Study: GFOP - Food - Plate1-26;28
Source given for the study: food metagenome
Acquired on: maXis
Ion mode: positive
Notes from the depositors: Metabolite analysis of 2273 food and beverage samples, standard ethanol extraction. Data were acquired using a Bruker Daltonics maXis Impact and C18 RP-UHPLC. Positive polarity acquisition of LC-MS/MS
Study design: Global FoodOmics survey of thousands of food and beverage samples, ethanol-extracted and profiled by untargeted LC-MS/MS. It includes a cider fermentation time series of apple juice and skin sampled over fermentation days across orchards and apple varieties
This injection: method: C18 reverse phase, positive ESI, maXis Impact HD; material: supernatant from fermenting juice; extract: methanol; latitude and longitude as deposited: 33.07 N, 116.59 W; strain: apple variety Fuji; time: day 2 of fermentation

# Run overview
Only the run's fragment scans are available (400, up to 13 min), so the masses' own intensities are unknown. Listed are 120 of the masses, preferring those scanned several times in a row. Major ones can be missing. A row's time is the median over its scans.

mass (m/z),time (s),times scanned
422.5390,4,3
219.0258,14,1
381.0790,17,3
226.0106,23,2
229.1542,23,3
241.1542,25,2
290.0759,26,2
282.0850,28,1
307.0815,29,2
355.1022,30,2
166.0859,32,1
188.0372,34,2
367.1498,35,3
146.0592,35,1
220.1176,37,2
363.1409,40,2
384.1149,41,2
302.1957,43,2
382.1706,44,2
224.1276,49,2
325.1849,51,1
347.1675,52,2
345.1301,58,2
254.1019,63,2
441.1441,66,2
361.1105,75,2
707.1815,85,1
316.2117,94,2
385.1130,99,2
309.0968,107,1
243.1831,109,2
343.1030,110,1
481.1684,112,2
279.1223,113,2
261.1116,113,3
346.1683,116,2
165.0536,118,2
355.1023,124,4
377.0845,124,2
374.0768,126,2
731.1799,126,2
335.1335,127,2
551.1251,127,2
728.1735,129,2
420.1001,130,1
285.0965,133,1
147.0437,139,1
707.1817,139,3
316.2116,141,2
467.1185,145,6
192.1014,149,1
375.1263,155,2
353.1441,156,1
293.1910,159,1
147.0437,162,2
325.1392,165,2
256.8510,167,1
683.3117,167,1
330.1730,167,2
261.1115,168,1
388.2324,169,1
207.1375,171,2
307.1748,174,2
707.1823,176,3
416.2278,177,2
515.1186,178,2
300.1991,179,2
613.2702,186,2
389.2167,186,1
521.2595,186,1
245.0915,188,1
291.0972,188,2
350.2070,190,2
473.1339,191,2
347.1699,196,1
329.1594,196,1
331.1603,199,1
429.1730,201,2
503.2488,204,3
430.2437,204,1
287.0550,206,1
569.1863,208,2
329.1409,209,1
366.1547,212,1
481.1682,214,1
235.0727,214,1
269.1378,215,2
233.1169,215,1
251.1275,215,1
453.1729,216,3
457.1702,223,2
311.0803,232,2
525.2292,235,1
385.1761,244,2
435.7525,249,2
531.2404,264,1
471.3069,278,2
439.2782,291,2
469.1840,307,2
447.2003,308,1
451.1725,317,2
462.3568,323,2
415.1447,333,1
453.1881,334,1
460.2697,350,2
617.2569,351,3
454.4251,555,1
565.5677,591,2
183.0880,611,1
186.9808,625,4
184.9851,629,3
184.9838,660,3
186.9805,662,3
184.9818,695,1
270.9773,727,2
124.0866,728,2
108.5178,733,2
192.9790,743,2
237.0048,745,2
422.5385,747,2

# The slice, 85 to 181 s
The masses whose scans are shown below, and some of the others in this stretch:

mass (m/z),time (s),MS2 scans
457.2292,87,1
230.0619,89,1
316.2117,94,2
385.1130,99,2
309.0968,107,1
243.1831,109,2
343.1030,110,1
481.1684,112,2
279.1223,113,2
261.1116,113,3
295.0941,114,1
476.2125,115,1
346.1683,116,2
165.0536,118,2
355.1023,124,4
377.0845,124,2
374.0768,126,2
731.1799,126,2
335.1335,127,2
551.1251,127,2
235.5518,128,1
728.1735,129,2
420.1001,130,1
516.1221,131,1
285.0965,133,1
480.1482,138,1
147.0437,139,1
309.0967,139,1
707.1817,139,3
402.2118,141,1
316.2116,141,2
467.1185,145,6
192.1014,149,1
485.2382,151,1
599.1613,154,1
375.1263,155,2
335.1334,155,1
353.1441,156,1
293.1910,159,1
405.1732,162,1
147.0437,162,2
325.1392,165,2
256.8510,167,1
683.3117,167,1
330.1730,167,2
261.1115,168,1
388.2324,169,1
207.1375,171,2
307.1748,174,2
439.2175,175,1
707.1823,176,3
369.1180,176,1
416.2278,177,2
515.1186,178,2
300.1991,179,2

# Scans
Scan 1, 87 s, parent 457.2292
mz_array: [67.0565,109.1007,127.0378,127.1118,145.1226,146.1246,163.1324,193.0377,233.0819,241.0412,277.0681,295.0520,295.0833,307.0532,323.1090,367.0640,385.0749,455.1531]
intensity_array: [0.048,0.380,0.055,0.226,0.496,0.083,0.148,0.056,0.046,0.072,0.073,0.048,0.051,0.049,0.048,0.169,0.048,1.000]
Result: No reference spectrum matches. Formula: undetermined. Fragments with one fitting formula: 163.1324 C8H19O3+, 145.1226 C8H17O2+, 127.1118 C8H15O+, 109.1007 C8H13+.

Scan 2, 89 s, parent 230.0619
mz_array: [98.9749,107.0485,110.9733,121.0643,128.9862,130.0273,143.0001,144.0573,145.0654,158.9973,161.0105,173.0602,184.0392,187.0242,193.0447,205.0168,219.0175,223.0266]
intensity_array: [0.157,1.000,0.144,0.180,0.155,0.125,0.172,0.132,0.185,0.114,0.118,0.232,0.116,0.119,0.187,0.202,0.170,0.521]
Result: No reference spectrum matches. Formula: undetermined.

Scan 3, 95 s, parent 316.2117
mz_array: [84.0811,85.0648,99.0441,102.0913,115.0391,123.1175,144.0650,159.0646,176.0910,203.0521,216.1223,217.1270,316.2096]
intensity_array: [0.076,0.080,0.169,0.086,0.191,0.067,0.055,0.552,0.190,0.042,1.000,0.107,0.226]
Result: Tentatively COC(=O)CCC(=O)OCCN1C(C)(C)CC(O)CC1(C)C (C16H29NO5, [M+H]+).
Annotated peaks: 84.0811 C5H10N+; 85.0648 C5H9O+; 99.0441 C5H7O2+; 102.0913 C5H12NO+; 115.0391 C5H7O3+; 123.1175 C9H15+ (C7H15NO5 lost); 144.0650 C6H10NO3+ (C10H20O2 lost); 159.0646 C7H11O4+ (C9H19NO lost); 176.0910 C7H14NO4+ (C9H16O lost); 216.1223 C10H18NO4+ (C6H12O lost); 316.2096 C16H30NO5+ precursor
Ranked candidates for C16H29NO5 [M+H]+: 64% COC(=O)CCC(=O)OCCN1C(C)(C)CC(O)CC1(C)C; 6% C=C(CC(=O)OC)OOCCN1C(C)(C)CC(O)CC1(C)C; 3% COC(=O)CCC(=O)OCCN1C(C)(C)CCC(O)C1(C)C; 27% something else

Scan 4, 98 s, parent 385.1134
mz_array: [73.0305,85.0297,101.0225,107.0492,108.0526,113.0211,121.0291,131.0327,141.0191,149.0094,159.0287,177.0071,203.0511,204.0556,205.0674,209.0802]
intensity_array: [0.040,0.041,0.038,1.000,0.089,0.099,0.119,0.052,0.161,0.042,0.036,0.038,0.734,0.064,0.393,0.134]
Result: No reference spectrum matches. Formula: undetermined. Precursor loses C6H8O6 to 209.0802. Fragments with one fitting formula: 107.0492 C7H7O+.

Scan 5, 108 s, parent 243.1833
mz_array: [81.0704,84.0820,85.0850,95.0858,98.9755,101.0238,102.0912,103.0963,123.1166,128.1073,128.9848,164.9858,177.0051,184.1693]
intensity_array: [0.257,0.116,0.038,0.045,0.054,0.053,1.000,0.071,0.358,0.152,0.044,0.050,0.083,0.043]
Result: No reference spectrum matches. Formula: undetermined. Fragments with one fitting formula: 128.1073 C7H14NO+, 123.1166 C9H15+, 102.0912 C5H12NO+, 81.0704 C6H9+.

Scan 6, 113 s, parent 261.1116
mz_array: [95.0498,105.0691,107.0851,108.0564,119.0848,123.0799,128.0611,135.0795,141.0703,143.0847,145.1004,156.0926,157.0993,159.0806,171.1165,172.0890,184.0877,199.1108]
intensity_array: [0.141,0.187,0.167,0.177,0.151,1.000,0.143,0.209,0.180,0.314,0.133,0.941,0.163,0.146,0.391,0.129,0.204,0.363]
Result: Composition C15H17O4+; not identified further.
Annotated peaks: 95.0498 C6H7O+ (C9H10O3 lost); 105.0691 C8H9+ (C7H8O4 lost); 107.0851 C8H11+ (C7H6O4 lost); 108.0564 C7H8O+•; 119.0848 C9H11+ (C6H6O4 lost); 123.0799 C8H11O+ (C7H6O3 lost); 128.0611 C10H8+•; 135.0795 C9H11O+ (C6H6O3 lost); 141.0703 C11H9+ (C4H8O4 lost); 143.0847 C11H11+ (C4H6O4 lost); 145.1004 C11H13+ (C4H4O4 lost); 156.0926 C12H12+•; 159.0806 C11H11O+ (C4H6O3 lost); 171.1165 C13H15+ (C2H2O4 lost); 184.0877 C13H12O+•; 199.1108 C14H15O+ (CH2O3 lost)

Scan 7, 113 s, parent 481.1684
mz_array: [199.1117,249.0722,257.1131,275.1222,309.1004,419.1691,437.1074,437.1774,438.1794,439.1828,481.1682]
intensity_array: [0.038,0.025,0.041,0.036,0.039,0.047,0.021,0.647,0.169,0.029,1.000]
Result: C21H30NaO11+; most likely C21H30O11 as [M+Na]+. No structure assigned. Another ion of the same compound would help confirm this.
Annotated peaks: 199.1117 C14H15O+; 257.1131 C14H18NaO3+; 437.1774 C20H30NaO9+ (CO2 lost); 481.1682 C21H30NaO11+ precursor

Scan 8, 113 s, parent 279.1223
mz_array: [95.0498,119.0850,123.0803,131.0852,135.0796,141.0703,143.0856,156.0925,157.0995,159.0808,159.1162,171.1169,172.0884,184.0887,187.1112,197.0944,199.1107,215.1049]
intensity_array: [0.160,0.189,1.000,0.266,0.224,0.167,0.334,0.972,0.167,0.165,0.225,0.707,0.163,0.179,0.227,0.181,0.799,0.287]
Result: C15H19O5+; most likely C15H18O5 as [M+H]+. No structure assigned.
Annotated peaks: 95.0498 C6H7O+ (C9H12O4 lost); 119.0850 C9H11+ (C6H8O5 lost); 123.0803 C8H11O+ (C7H8O4 lost); 131.0852 C10H11+ (C5H8O5 lost); 135.0796 C9H11O+ (C6H8O4 lost); 141.0703 C11H9+ (C4H10O5 lost); 143.0856 C11H11+ (C4H8O5 lost); 156.0925 C12H12+•; 159.0808 C11H11O+ (C4H8O4 lost); 159.1162 C12H15+ (C3H4O5 lost); 171.1169 C13H15+ (C2H4O5 lost); 172.0884 C12H12O+•; 184.0887 C13H12O+•; 187.1112 C13H15O+ (C2H4O4 lost); 199.1107 C14H15O+ (CH4O4 lost)

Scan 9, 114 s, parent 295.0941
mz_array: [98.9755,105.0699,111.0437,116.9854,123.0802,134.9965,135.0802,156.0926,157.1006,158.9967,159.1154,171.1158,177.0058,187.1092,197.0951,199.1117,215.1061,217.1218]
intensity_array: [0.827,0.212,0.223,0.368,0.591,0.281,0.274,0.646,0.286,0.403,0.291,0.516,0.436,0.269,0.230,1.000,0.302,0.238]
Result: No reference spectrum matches. Formula: undetermined. Fragments with one fitting formula: 171.1158 C13H15+, 157.1006 C12H13+, 135.0802 C9H11O+, 123.0802 C8H11O+, 105.0699 C8H9+.

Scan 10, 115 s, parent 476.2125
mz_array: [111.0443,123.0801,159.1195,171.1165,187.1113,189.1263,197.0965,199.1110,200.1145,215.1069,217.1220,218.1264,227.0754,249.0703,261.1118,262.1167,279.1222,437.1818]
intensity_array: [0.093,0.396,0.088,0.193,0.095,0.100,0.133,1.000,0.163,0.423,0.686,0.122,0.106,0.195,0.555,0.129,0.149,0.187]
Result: Comes out with scan 7, and the two masses fit one molecule, C21H30O11, as [M+Na]+ there and [M+NH4]+ here. The ion is then C21H34NO11+.
Annotated peaks: 111.0443 C6H7O2+; 123.0801 C8H11O+; 171.1165 C13H15+; 187.1113 C13H15O+; 189.1263 C13H17O+; 197.0965 C14H13O+; 199.1110 C14H15O+; 215.1069 C14H15O2+; 217.1220 C14H17O2+; 227.0754 C7H15O8+; 261.1118 C15H17O4+; 279.1222 C15H19O5+ (C6H15NO6 lost)
Ranked candidates for C21H30O11 [M+NH4]+: 20% CC(C=CC1(O)C2(C)CC(OC3OC(CO)C(O)C(O)C3O)CC1(C)C(=O)O2)=CC(=O)O; 15% CC1C(OC2OC(CO)C(O)C(O)C2O)CCC2(C)C(O)c3ccoc3C(O)(C(=O)O)C12; 14% CC(C=CC1(O)C2(C)CC(OCC3OC(O)C(O)C(O)C3O)CC1(C)C(=O)O2)=CC(=O)O; 51% something else

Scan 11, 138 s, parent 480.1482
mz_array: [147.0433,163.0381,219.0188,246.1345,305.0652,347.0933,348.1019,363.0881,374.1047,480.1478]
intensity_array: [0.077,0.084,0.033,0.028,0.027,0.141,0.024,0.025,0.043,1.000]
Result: Likely amygdalin, N#CC(OC1OC(COC2OC(CO)C(O)C(O)C2O)C(O)C(O)C1O)c1ccccc1 or a close isomer (C20H27NO11, [M+Na]+). This scan alone may not settle the call.
Annotated peaks: 147.0433 C9H7O2+; 163.0381 C9H7O3+; 305.0652 C15H13O7+; 347.0933 C12H20NaO10+ (C8H7NO lost); 363.0881 C12H20NaO11+ (C8H7N lost); 374.1047 C13H21NNaO10+ (C7H6O lost); 480.1478 C20H27NNaO11+ precursor
Ranked candidates for C20H27NO11 [M+Na]+: 34% amygdalin, N#CC(OC1OC(COC2OC(CO)C(O)C(O)C2O)C(O)C(O)C1O)c1ccccc1; 66% something else

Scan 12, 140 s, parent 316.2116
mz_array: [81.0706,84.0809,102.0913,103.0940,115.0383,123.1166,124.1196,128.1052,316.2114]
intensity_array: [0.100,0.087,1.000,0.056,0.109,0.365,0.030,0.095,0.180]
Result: C16H30NO5+; most likely C16H29NO5 as [M+H]+. No structure assigned. Class: Fatty Acyls.
Annotated peaks: 81.0706 C6H9+; 84.0809 C5H10N+; 102.0913 C5H12NO+; 115.0383 C5H7O3+; 123.1166 C9H15+ (C7H15NO5 lost); 316.2114 C16H30NO5+ precursor
Ranked candidates for C16H29NO5 [M+H]+: 11% COC(=O)CCC(=O)OCCN1C(C)(C)CC(O)CC1(C)C; 3% CC1(C)CC(OC(=O)CCCC(=O)O)CC(C)(C)N1CCO (in silico); 3% COC(=O)CCC(=O)OC1CC(C)(C)N(CCO)C(C)(C)C1 (in silico); 83% something else

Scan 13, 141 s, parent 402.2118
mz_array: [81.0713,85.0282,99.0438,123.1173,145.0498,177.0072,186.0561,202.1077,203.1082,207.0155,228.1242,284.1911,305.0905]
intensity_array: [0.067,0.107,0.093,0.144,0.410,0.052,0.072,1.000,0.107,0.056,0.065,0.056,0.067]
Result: C19H32NO8+; most likely C19H31NO8 as [M+H]+. No structure assigned. Class: Carboxylic acids and derivatives.
Annotated peaks: 85.0282 C4H5O2+; 99.0438 C5H7O2+; 123.1173 C9H15+; 145.0498 C6H9O4+; 202.1077 C9H16NO4+
Ranked candidates for C19H31NO8 [M+H]+: 22% CC1(C)CC(OC(=O)CCC(=O)O)CC(C)(C)N1CCOC(=O)CCC(=O)O (in silico); 78% something else

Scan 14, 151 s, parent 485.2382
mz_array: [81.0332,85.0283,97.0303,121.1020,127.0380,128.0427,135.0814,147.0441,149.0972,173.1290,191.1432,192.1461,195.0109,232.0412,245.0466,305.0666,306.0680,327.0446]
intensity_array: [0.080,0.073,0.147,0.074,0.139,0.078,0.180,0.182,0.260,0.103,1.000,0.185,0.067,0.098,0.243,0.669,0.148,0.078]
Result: Tentative composition C24H37O10+.

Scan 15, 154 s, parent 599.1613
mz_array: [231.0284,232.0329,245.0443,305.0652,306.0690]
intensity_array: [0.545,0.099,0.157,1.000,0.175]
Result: Composition C26H31O16+; not identified further.
Annotated peaks: 231.0284 C12H7O5+; 245.0443 C13H9O5+; 305.0652 C15H13O7+

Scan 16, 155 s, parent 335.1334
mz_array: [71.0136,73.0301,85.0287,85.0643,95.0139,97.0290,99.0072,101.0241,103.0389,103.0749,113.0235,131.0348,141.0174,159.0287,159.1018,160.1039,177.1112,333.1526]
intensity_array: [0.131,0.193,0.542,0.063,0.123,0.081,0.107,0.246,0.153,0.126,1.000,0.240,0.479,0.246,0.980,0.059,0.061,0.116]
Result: Composition C14H23O9+; not identified further.
Annotated peaks: 71.0136 C3H3O2+; 85.0287 C4H5O2+; 85.0643 C5H9O+; 97.0290 C5H5O2+; 99.0072 C4H3O3+; 101.0241 C4H5O3+; 103.0389 C4H7O3+; 103.0749 C5H11O2+; 113.0235 C5H5O3+; 141.0174 C6H5O4+ (C8H18O5 lost); 159.0287 C6H7O5+ (C8H16O4 lost); 159.1018 C8H15O3+ (C6H8O6 lost); 177.1112 C8H17O4+ (C6H6O5 lost)

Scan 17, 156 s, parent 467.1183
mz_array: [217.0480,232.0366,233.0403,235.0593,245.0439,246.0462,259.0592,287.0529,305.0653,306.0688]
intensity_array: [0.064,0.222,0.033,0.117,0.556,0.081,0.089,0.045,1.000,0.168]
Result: C21H23O12+; most likely C21H22O12 as [M+H]+. No structure assigned.
Annotated peaks: 217.0480 C12H9O4+; 232.0366 C12H8O5+•; 235.0593 C12H11O5+; 245.0439 C13H9O5+; 259.0592 C14H11O5+; 305.0653 C15H13O7+ (C6H10O5 lost)

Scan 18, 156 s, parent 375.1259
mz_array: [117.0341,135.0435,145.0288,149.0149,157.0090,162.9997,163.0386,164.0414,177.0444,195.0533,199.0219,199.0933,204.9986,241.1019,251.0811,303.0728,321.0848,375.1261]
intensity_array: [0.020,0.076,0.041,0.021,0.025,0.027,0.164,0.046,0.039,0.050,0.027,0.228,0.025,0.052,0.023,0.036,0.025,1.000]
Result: C14H24NaO10+; most likely C14H24O10 as [M+Na]+. No structure assigned.
Annotated peaks: 117.0341 C8H5O+; 135.0435 C8H7O2+; 145.0288 C9H5O2+; 163.0386 C9H7O3+; 199.0219 C6H8NaO6+ (C8H16O4 lost); 199.0933 C8H16NaO4+ (C6H8O6 lost); 375.1261 C14H24NaO10+ precursor

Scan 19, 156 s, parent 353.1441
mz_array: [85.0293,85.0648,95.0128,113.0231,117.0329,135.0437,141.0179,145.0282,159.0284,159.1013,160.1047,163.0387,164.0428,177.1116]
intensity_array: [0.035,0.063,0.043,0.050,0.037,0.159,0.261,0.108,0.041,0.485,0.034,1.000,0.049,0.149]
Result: Appears at about the same time as scan 18, and together they fit one molecule, C14H24O10, as [M+Na]+ there and [M+H]+ here. That would make the ion C14H25O10+.
Annotated peaks: 85.0648 C5H9O+; 95.0128 C5H3O2+; 113.0231 C5H5O3+; 135.0437 C8H7O2+; 141.0179 C6H5O4+; 145.0282 C9H5O2+; 159.0284 C6H7O5+ (C8H18O5 lost); 159.1013 C8H15O3+ (C6H10O7 lost); 163.0387 C9H7O3+; 177.1116 C8H17O4+ (C6H8O6 lost)

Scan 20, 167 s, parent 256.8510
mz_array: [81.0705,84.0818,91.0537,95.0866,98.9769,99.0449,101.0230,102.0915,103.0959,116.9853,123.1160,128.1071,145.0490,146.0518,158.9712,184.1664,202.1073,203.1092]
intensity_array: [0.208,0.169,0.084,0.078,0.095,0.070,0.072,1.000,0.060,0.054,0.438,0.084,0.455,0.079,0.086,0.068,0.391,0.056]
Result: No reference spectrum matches. Formula: undetermined.

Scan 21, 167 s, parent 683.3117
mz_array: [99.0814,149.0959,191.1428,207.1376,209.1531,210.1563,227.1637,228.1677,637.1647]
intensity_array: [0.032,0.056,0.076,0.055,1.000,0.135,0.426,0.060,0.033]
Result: C30H51O17+; most likely C30H50O17 as [M+H]+. No structure assigned.
Annotated peaks: 149.0959 C10H13O+; 191.1428 C13H19O+; 207.1376 C13H19O2+; 209.1531 C13H21O2+; 227.1637 C13H23O3+

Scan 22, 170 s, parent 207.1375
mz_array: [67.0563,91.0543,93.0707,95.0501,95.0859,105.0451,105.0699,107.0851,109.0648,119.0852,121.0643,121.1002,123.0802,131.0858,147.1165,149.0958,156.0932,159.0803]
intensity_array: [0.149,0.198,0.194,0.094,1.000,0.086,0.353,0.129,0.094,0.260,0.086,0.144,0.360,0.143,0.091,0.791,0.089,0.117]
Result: Composition C13H19O2+; not identified further.
Annotated peaks: 91.0543 C7H7+ (C6H12O2 lost); 95.0859 C7H11+ (C6H8O2 lost); 105.0699 C8H9+ (C5H10O2 lost); 107.0851 C8H11+ (C5H8O2 lost); 109.0648 C7H9O+ (C6H10O lost); 119.0852 C9H11+ (C4H8O2 lost); 121.0643 C8H9O+ (C5H10O lost); 121.1002 C9H13+ (C4H6O2 lost); 123.0802 C8H11O+ (C5H8O lost); 131.0858 C10H11+ (C3H8O2 lost); 147.1165 C11H15+ (C2H4O2 lost); 149.0958 C10H13O+ (C3H6O lost); 159.0803 C11H11O+

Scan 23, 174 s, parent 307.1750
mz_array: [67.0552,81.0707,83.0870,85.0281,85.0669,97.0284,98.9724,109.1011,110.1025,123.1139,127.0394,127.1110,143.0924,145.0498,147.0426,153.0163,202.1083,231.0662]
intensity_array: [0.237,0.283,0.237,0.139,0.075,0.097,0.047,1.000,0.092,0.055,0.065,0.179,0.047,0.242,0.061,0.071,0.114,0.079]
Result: Composition C14H27O7+; not identified further. This scan alone may not settle the call.
Annotated peaks: 85.0281 C4H5O2+; 97.0284 C5H5O2+; 109.1011 C8H13+ (C6H14O7 lost); 127.0394 C6H7O3+; 127.1110 C8H15O+ (C6H12O6 lost); 145.0498 C6H9O4+ (C8H18O3 lost)

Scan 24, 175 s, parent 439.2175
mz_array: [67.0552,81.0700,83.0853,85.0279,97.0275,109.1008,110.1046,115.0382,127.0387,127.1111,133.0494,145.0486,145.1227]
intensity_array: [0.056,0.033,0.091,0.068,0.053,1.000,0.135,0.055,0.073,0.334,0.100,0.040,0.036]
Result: C19H35O11+; most likely C19H34O11 as [M+H]+. No structure assigned.
Annotated peaks: 83.0853 C6H11+; 85.0279 C4H5O2+; 97.0275 C5H5O2+; 109.1008 C8H13+; 115.0382 C5H7O3+; 127.0387 C6H7O3+; 127.1111 C8H15O+; 133.0494 C5H9O4+

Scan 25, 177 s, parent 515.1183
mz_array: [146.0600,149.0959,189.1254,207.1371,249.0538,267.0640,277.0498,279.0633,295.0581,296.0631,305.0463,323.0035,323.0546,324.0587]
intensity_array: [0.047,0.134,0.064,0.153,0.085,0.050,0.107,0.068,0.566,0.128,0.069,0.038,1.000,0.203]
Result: C25H23O12+; most likely C25H22O12 as [M+H]+. No structure assigned.
Annotated peaks: 149.0959 C10H13O+; 249.0538 C16H9O3+; 267.0640 C16H11O4+; 277.0498 C17H9O4+; 279.0633 C17H11O4+; 295.0581 C17H11O5+; 323.0546 C18H11O6+ (C7H12O6 lost)

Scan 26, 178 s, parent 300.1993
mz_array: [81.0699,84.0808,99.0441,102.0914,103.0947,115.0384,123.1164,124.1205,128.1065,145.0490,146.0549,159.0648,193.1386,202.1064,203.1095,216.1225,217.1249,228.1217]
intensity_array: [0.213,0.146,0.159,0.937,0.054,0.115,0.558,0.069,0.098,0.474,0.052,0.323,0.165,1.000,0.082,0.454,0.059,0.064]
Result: Probably not a sample metabolite as such: magnesium adduct ion, MgC12H31NO4Na+.

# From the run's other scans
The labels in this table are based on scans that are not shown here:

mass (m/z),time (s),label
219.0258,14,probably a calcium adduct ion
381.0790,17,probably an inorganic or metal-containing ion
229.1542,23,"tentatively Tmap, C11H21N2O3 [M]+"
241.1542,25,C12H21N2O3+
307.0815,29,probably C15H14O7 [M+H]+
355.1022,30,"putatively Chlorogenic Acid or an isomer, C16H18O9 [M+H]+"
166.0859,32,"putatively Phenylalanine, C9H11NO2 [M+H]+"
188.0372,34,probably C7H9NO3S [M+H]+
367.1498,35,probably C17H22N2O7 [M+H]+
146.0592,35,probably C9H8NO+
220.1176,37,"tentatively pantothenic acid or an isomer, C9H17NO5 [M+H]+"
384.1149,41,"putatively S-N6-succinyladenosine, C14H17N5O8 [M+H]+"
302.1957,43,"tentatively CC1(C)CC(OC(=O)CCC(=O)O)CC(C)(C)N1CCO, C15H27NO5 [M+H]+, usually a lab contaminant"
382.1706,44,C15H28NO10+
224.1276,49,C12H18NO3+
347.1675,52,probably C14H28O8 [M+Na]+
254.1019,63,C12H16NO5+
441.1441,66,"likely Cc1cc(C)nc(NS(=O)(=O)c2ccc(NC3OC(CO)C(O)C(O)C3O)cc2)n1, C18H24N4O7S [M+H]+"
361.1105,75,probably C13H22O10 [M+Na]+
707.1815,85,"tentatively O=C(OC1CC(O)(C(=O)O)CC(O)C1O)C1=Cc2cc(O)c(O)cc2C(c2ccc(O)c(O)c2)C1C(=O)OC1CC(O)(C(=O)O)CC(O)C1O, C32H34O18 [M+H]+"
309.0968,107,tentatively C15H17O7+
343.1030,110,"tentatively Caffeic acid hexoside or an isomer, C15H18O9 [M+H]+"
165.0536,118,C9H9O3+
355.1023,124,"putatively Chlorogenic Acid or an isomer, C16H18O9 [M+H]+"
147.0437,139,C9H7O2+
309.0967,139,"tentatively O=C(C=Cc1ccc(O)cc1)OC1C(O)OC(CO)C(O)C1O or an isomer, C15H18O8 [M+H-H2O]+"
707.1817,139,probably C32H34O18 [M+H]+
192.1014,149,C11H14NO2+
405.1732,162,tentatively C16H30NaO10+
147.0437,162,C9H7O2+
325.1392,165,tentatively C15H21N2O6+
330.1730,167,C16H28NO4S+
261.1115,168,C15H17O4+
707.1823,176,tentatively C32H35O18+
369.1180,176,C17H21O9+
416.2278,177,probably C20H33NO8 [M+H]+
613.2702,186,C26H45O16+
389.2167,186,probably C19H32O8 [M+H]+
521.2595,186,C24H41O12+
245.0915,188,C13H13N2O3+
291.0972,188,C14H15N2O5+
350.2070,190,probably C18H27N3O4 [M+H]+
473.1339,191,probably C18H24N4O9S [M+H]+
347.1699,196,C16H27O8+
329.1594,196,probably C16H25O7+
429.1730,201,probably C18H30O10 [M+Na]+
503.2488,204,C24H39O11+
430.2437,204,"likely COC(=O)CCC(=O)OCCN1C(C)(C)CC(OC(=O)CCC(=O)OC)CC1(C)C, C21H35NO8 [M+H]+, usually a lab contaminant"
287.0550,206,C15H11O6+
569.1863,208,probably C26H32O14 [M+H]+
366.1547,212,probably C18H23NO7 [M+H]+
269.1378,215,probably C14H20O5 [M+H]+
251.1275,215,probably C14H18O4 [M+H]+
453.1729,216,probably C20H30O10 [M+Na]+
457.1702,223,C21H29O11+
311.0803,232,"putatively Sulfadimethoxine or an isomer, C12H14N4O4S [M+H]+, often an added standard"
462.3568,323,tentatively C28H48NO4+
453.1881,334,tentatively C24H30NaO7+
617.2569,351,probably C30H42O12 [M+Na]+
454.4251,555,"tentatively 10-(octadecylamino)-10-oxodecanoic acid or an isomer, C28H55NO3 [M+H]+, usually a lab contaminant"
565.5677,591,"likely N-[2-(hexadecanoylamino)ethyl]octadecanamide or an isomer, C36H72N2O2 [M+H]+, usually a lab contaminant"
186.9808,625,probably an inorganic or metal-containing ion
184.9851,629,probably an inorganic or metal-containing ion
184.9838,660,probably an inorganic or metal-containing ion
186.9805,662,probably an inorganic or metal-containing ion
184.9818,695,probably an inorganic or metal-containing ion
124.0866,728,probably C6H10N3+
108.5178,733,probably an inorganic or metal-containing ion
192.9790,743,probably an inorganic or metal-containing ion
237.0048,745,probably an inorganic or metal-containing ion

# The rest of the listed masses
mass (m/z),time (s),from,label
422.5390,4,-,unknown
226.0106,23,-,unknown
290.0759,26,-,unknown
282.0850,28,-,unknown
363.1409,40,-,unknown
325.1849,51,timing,probably [M+H]+ of the molecule that gives 347.1675 (C14H28O8)
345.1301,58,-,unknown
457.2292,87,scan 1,unknown
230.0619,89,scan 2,unknown
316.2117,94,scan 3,"tentatively COC(=O)CCC(=O)OCCN1C(C)(C)CC(O)CC1(C)C, C16H29NO5 [M+H]+, usually a lab contaminant"
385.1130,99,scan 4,unknown
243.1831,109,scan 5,unknown
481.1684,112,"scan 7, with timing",probably [M+Na]+ of the molecule that gives 476.2125 (C21H30O11)
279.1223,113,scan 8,probably C15H18O5 [M+H]+
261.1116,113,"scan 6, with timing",probably [M+H-H2O]+ of the molecule that gives 279.1223 (C15H18O5)
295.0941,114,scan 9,unknown
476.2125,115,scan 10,probably C21H30O11 [M+NH4]+
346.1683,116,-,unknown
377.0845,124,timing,probably [M+Na]+ of the molecule that gives 355.1023 (putatively Chlorogenic Acid or an isomer)
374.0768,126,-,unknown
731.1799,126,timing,probably [2M+Na]+ of the molecule that gives 355.1023 (putatively Chlorogenic Acid or an isomer)
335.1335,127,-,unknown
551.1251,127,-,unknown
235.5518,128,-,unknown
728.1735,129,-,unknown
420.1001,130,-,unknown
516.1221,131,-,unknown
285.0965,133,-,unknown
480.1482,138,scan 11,"likely amygdalin or an isomer, C20H27NO11 [M+Na]+"
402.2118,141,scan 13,probably C19H31NO8 [M+H]+
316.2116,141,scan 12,probably C16H29NO5 [M+H]+
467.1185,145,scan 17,probably C21H22O12 [M+H]+
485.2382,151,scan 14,tentatively C24H37O10+
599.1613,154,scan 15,C26H31O16+
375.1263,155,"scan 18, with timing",probably [M+Na]+ of the molecule that gives 353.1441 (C14H24O10)
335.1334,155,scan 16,C14H23O9+
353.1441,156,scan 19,probably C14H24O10 [M+H]+
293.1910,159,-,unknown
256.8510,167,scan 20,unknown
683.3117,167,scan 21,probably C30H50O17 [M+H]+
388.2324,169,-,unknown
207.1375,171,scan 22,C13H19O2+
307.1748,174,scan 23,probably C14H27O7+
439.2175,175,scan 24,probably C19H34O11 [M+H]+
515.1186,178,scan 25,probably C25H22O12 [M+H]+
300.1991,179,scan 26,probably a magnesium adduct ion
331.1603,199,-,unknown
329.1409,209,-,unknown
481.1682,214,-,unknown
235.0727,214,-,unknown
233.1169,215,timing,probably [M+H-2H2O]+ of the molecule that gives 269.1378 (C14H20O5)
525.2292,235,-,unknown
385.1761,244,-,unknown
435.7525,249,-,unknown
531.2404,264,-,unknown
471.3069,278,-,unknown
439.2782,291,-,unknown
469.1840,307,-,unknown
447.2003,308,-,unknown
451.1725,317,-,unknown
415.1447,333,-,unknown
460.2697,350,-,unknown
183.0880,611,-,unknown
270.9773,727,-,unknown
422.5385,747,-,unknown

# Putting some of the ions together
- At 52 s, 2 masses probably come from one molecule, C14H28O8: 347.1675 [M+Na]+ and 325.1849 [M+H]+.
- At 113 s, 2 masses probably come from one molecule, C15H18O5: 279.1223 [M+H]+ and 261.1116 [M+H-H2O]+.
- At 115 s, 2 masses probably come from one molecule, C21H30O11: 476.2125 [M+NH4]+ and 481.1684 [M+Na]+.
- At 124 s, 3 masses probably come from one molecule, putatively Chlorogenic Acid or an isomer (C16H18O9): 355.1023 [M+H]+, 377.0845 [M+Na]+ and 731.1799 [2M+Na]+.
- At 156 s, 2 masses probably come from one molecule, C14H24O10: 353.1441 [M+H]+ and 375.1263 [M+Na]+.
- At 215 s, 2 masses probably come from one molecule, C14H20O5: 269.1378 [M+H]+ and 233.1169 [M+H-2H2O]+.